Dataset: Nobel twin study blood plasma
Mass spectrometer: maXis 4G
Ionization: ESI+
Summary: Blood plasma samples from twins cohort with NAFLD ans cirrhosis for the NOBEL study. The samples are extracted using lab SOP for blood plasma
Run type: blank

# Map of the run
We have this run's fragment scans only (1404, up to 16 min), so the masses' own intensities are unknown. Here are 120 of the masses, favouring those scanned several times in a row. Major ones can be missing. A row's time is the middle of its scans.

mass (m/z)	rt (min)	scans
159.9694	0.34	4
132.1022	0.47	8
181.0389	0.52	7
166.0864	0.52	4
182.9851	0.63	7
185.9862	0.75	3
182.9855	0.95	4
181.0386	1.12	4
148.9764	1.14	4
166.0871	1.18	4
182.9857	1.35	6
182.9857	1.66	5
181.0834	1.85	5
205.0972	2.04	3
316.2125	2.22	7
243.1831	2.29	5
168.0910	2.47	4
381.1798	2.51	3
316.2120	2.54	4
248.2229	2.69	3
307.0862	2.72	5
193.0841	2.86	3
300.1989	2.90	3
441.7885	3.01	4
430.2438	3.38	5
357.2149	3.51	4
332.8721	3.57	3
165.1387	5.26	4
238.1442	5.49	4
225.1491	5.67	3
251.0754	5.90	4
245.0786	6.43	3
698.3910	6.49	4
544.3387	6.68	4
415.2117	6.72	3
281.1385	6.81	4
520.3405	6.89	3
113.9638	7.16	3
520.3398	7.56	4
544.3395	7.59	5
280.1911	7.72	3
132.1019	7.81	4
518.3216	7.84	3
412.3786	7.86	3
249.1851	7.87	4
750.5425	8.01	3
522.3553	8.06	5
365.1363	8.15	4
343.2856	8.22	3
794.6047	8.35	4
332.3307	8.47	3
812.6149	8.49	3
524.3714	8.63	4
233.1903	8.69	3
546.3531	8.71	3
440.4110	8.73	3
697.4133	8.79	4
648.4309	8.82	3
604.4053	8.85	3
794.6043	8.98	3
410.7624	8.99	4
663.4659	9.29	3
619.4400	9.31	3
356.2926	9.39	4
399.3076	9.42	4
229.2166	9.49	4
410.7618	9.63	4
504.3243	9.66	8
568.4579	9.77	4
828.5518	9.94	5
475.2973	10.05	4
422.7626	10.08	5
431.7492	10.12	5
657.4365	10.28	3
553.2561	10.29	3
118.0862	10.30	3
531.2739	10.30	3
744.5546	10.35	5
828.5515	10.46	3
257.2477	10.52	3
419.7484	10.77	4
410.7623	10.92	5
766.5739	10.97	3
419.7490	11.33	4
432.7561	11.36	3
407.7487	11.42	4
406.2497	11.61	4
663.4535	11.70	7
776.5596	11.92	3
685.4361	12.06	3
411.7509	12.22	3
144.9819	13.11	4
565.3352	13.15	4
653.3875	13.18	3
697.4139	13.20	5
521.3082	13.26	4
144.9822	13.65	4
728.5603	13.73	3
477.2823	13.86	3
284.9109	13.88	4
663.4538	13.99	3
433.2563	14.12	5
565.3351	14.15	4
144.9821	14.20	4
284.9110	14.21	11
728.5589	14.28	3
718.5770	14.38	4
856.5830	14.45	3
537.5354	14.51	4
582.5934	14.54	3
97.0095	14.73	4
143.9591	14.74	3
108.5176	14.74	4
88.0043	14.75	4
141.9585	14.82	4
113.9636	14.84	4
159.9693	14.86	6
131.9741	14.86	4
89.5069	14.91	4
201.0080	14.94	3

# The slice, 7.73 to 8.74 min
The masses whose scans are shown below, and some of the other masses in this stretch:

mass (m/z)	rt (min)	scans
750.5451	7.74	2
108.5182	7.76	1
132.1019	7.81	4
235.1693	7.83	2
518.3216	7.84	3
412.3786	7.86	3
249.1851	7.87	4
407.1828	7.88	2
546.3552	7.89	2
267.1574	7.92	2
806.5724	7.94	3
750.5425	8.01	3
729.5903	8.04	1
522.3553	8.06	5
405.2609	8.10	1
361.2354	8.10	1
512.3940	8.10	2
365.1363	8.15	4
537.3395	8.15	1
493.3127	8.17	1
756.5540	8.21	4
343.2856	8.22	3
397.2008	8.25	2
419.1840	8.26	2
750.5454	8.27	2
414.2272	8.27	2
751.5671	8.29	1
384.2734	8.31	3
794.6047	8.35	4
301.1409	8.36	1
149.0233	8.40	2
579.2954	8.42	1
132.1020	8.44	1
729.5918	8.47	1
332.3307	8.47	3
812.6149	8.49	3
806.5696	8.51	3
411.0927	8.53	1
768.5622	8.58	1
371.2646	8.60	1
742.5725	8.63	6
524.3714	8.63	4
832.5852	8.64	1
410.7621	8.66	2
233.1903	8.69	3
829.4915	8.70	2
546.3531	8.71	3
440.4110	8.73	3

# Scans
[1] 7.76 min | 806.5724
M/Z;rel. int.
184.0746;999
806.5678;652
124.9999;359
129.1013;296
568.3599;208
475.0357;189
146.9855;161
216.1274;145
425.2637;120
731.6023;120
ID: Tentative composition C46H81NO8P+.

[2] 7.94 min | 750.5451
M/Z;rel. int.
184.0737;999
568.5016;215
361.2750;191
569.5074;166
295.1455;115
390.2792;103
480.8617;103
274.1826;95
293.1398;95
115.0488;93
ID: Tentative composition C43H77NO7P+. Estimated probability 0.58. Class: Glycerophospholipids.
Assigned peaks: m/z 390.2792 C27H36NO+; m/z 361.2750 C23H37O3+; m/z 295.1455 C16H24O3P+; m/z 184.0737 C5H15NO4P+

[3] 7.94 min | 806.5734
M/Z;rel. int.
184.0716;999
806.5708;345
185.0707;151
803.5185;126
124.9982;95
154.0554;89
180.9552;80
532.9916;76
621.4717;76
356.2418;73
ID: Tentative composition C46H81NO8P+.

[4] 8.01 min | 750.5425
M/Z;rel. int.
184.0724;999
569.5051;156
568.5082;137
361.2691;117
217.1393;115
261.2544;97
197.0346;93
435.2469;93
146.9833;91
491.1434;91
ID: Tentative composition C43H77NO7P+. Estimated probability 0.90. Class: Glycerophospholipids.
Assigned peaks: m/z 568.5082 C38H66NO2+; m/z 184.0724 C5H15NO4P+; m/z 146.9833 C4H4O4P+

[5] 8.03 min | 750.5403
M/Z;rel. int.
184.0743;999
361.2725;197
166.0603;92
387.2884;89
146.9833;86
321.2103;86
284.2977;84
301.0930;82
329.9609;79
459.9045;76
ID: Tentative composition C43H77NO7P+. Estimated probability 0.88. Class: Glycerophospholipids. A better scan would help confirm this.
Assigned peaks: m/z 387.2884 C25H39O3+; m/z 361.2725 C23H37O3+; m/z 184.0743 C5H15NO4P+; m/z 146.9833 C4H4O4P+

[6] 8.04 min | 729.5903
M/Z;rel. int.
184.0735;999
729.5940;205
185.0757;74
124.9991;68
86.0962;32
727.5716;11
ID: SM 36:2;O2, C41H81N2O6P, [M+H]+; sphingomyelin by its class-specific fragments. Only the total of carbons and double bonds is known.
Assigned peaks: m/z 729.5940 precursor; m/z 184.0735 C5H15NO4P+

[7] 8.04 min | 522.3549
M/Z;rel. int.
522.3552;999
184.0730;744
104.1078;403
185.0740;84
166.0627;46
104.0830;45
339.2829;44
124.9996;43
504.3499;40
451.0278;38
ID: lysophosphatidylcholine; LPC 18:1; C26H52NO7P; [M+H]+.
Assigned peaks: m/z 522.3552 precursor; m/z 184.0730 C5H15NO4P+; m/z 166.0627 C5H13NO3P+; m/z 124.9996 C2H6O4P+; m/z 104.1078 C5H14NO+

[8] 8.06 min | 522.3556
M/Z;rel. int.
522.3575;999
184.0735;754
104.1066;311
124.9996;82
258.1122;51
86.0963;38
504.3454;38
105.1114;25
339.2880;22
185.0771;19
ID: [M+H]+ of LPC 18:1, C26H52NO7P (rule-based lipid annotation).
Assigned peaks: m/z 522.3575 precursor; m/z 504.3454 C26H51NO6P+ loss of H2O; m/z 184.0735 C5H15NO4P+; m/z 124.9996 C2H6O4P+; m/z 104.1066 C5H14NO+; m/z 86.0963 C5H12N+

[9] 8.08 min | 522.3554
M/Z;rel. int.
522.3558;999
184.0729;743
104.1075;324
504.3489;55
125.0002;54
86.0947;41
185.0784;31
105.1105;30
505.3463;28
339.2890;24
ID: [M+H]+ of LPC 18:1, C26H52NO7P (rule-based lipid annotation).
Assigned peaks: m/z 522.3558 precursor; m/z 184.0729 C5H15NO4P+; m/z 125.0002 C2H6O4P+; m/z 104.1075 C5H14NO+

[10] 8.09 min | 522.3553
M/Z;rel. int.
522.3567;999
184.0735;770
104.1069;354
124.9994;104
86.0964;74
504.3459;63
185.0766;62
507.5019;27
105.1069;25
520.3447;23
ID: Level 3: LPC 18:1 | C26H52NO7P | [M+H]+.
Assigned peaks: m/z 522.3567 precursor; m/z 504.3459 C26H51NO6P+ loss of H2O; m/z 184.0735 C5H15NO4P+; m/z 124.9994 C2H6O4P+; m/z 104.1069 C5H14NO+; m/z 86.0964 C5H12N+

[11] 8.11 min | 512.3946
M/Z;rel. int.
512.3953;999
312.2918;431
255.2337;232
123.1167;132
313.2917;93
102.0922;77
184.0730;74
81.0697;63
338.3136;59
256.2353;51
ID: Tentative composition C29H54NO6+. A better scan would help confirm this.

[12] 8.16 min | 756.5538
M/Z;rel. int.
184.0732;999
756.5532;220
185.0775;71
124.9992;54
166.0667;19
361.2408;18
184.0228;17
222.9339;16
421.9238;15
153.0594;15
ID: Lipid: PC 34:3 (C42H78NO8P, [M+H]+). Only the total of carbons and double bonds is known.
Assigned peaks: m/z 756.5532 precursor; m/z 184.0732 C5H15NO4P+; m/z 124.9992 C2H6O4P+

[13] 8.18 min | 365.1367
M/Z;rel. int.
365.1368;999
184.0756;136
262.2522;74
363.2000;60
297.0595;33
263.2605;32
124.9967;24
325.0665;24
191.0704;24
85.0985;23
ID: No confident match or formula.

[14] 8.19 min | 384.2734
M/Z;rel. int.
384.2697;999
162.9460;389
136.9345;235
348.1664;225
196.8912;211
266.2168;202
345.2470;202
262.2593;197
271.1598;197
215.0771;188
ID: No confident match or formula.

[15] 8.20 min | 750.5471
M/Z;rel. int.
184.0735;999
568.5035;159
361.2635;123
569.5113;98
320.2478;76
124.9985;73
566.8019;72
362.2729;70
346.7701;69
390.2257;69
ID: Tentative composition C40H81NO7PS+. Estimated probability 0.75.
Assigned peaks: m/z 362.2729 C19H40NO3S+; m/z 184.0735 C5H15NO4P+

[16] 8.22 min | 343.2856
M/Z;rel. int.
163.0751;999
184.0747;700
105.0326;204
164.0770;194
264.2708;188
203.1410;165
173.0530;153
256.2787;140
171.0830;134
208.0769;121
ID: Not annotated.

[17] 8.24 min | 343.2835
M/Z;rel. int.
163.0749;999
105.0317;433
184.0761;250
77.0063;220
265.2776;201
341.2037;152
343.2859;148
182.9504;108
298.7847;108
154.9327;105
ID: No annotation.

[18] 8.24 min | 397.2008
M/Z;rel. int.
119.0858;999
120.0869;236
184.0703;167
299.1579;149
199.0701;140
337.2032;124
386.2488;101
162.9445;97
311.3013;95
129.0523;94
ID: Tentative composition C24H29O5+. Estimated probability 0.85.
Assigned peaks: m/z 119.0858 C9H11+

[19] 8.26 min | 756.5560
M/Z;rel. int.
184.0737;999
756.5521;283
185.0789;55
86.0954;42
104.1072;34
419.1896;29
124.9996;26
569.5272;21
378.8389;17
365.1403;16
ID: Level 3: PC 34:3 | C42H78NO8P | [M+H]+. Sum composition; the individual chains are not resolved.
Assigned peaks: m/z 756.5521 precursor; m/z 184.0737 C5H15NO4P+; m/z 86.0954 C5H12N+

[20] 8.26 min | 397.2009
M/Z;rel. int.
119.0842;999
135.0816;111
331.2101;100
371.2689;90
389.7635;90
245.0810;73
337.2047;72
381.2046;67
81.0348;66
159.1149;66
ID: Ion formula C24H29O5+; adduct and structure open.

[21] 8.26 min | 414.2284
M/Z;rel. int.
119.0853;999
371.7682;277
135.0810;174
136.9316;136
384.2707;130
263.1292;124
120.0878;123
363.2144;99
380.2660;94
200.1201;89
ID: Tentative composition C24H32NO5+. Estimated probability 0.60.
Assigned peaks: m/z 263.1292 C15H19O4+; m/z 135.0810 C9H11O+; m/z 119.0853 C9H11+

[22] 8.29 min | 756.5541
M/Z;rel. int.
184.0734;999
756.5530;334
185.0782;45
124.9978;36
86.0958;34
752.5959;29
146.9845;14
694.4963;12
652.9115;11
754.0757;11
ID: Level 3: PC 34:3 | C42H78NO8P | [M+H]+. Sum composition; the individual chains are not resolved.
Assigned peaks: m/z 756.5530 precursor; m/z 184.0734 C5H15NO4P+

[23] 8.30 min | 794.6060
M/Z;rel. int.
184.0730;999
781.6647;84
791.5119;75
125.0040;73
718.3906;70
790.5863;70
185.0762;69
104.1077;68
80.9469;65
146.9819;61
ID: [M+H]+ of PC O-38:5, C46H84NO7P. Estimated probability 0.91.
Assigned peaks: m/z 184.0730 C5H15NO4P+; m/z 104.1077 C5H14NO+

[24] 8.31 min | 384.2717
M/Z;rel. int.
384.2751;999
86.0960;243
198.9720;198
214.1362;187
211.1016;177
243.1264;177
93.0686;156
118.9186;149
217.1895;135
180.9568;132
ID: Small ions: 86.0960 C5H12N+.

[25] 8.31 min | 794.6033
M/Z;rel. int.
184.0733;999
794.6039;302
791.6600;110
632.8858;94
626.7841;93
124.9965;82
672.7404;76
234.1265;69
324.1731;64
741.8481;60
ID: Probably PC O-38:5, C46H84NO7P, as [M+H]+. Estimated probability 0.75.
Assigned peaks: m/z 794.6039 precursor; m/z 184.0733 C5H15NO4P+

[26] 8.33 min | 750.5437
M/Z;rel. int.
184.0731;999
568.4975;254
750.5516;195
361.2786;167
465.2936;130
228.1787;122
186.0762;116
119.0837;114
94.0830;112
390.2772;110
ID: Tentative composition C43H77NO7P+. Estimated probability 0.81. Class: Glycerophospholipids.
Assigned peaks: m/z 750.5516 precursor; m/z 184.0731 C5H15NO4P+

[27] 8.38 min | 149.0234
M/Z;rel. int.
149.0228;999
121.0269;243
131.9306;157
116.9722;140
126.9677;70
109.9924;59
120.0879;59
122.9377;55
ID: Tentative composition C8H5O3+.

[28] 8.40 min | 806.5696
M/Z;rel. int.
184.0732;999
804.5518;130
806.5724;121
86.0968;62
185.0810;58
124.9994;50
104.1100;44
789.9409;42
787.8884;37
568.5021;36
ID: Fragments are those of a phosphatidylcholine. Mass fits PC 38:6, C46H80NO8P, as [M+H]+. Only the total of carbons and double bonds is known.
Assigned peaks: m/z 806.5724 precursor; m/z 185.0810 C9H13O4+; m/z 184.0732 C5H15NO4P+; m/z 124.9994 C2H6O4P+; m/z 86.0968 C5H12N+

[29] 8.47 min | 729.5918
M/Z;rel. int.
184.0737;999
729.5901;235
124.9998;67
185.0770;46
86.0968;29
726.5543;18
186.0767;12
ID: [M+H]+ of SM 36:2;O2, C41H81N2O6P (rule-based lipid annotation).
Assigned peaks: m/z 729.5901 precursor; m/z 184.0737 C5H15NO4P+; m/z 124.9998 C2H6O4P+

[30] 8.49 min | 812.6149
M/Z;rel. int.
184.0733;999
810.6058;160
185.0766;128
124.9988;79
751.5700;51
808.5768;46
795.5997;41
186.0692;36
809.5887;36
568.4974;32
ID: Level 3: PC 38:3 | C46H86NO8P | [M+H]+. Only the total of carbons and double bonds is known.
Assigned peaks: m/z 184.0733 C5H15NO4P+; m/z 124.9988 C2H6O4P+

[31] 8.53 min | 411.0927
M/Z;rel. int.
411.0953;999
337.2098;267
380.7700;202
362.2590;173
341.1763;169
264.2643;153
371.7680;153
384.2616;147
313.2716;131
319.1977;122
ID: Tentative composition C20H15F3N2NaO3+. This ion alone may not settle the call. Some main peaks are unassigned, so the spectrum may be mixed.

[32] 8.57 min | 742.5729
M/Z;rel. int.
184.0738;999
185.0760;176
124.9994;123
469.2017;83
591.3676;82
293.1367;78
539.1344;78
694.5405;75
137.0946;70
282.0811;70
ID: Level 3: PC O-34:3 | C42H80NO7P | [M+H]+.
Assigned peaks: m/z 184.0738 C5H15NO4P+; m/z 124.9994 C2H6O4P+

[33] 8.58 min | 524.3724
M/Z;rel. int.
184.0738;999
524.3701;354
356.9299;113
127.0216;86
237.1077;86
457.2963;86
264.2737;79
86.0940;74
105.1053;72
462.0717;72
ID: [M+H]+ of LPC 18:0, C26H54NO7P (rule-based lipid annotation). Branching and the place of the chain on the backbone are not determined.
Assigned peaks: m/z 524.3701 precursor; m/z 184.0738 C5H15NO4P+

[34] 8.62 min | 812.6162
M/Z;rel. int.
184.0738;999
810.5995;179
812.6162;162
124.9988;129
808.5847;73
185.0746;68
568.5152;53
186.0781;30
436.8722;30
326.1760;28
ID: PC 38:3, C46H86NO8P, [M+H]+; phosphatidylcholine by its class-specific fragments. Only the total of carbons and double bonds is known.
Assigned peaks: m/z 812.6162 precursor; m/z 184.0738 C5H15NO4P+; m/z 124.9988 C2H6O4P+

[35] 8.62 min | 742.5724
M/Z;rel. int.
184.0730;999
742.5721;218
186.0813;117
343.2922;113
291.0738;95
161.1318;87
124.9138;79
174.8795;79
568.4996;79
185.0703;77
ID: ether phosphatidylcholine; PC O-34:3; C42H80NO7P; [M+H]+.
Assigned peaks: m/z 742.5721 precursor; m/z 184.0730 C5H15NO4P+; m/z 161.1318 C12H17+

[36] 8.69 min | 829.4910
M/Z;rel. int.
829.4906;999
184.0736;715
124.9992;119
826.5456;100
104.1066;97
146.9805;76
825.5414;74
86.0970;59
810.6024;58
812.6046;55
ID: Small ions: 104.1066 C5H14NO+, 86.0970 C5H12N+.

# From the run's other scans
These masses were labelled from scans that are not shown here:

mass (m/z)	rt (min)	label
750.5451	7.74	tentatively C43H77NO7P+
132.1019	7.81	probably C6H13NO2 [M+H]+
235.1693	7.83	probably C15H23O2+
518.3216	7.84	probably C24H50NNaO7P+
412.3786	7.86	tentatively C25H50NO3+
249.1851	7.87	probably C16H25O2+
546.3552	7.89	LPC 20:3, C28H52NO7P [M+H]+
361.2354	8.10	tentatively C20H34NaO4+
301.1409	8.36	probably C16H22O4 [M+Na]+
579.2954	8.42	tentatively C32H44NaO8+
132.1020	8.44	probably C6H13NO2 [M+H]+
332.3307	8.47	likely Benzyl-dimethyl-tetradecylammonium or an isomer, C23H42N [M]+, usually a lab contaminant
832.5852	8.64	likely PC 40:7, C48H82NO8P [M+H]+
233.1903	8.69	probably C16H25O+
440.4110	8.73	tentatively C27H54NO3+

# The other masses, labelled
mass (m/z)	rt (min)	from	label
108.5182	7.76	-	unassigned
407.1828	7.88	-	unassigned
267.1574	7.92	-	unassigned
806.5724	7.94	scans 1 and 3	tentatively C46H81NO8P+
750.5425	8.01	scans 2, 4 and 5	tentatively C43H77NO7P+
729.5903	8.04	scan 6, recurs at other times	SM 36:2;O2, C41H81N2O6P [M+H]+ (perhaps background, or a peak's tail)
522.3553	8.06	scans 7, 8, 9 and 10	LPC 18:1, C26H52NO7P [M+H]+
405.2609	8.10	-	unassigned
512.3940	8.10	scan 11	tentatively C29H54NO6+
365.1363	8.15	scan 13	unassigned
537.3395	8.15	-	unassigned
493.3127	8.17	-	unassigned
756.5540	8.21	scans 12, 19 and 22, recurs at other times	PC 34:3, C42H78NO8P [M+H]+ (perhaps background, or a peak's tail)
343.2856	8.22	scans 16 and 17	unassigned
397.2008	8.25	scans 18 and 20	tentatively C24H29O5+
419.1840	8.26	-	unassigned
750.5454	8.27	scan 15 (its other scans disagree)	tentatively C40H81NO7PS+
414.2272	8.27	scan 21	tentatively C24H32NO5+
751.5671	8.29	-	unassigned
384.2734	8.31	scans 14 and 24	unassigned
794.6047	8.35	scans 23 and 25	PC O-38:5, C46H84NO7P [M+H]+
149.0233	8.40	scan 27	tentatively C8H5O3+
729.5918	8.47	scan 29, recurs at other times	SM 36:2;O2, C41H81N2O6P [M+H]+ (perhaps background, or a peak's tail)
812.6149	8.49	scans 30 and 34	PC 38:3, C46H86NO8P [M+H]+
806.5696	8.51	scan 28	PC 38:6, C46H80NO8P [M+H]+
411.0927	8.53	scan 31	tentatively C20H15F3N2NaO3+ (the spectrum may be mixed)
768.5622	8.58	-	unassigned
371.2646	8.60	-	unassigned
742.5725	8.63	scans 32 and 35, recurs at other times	PC O-34:3, C42H80NO7P [M+H]+ (perhaps background, or a peak's tail)
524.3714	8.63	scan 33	LPC 18:0, C26H54NO7P [M+H]+
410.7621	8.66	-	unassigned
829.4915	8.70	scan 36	unassigned
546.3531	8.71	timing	probably [M+Na]+ of the molecule that gives 524.3714 (LPC 18:0)

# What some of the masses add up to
- At 8.63 min, 2 masses probably come from one molecule, LPC 18:0 (C26H54NO7P): 524.3714 [M+H]+ and 546.3531 [M+Na]+.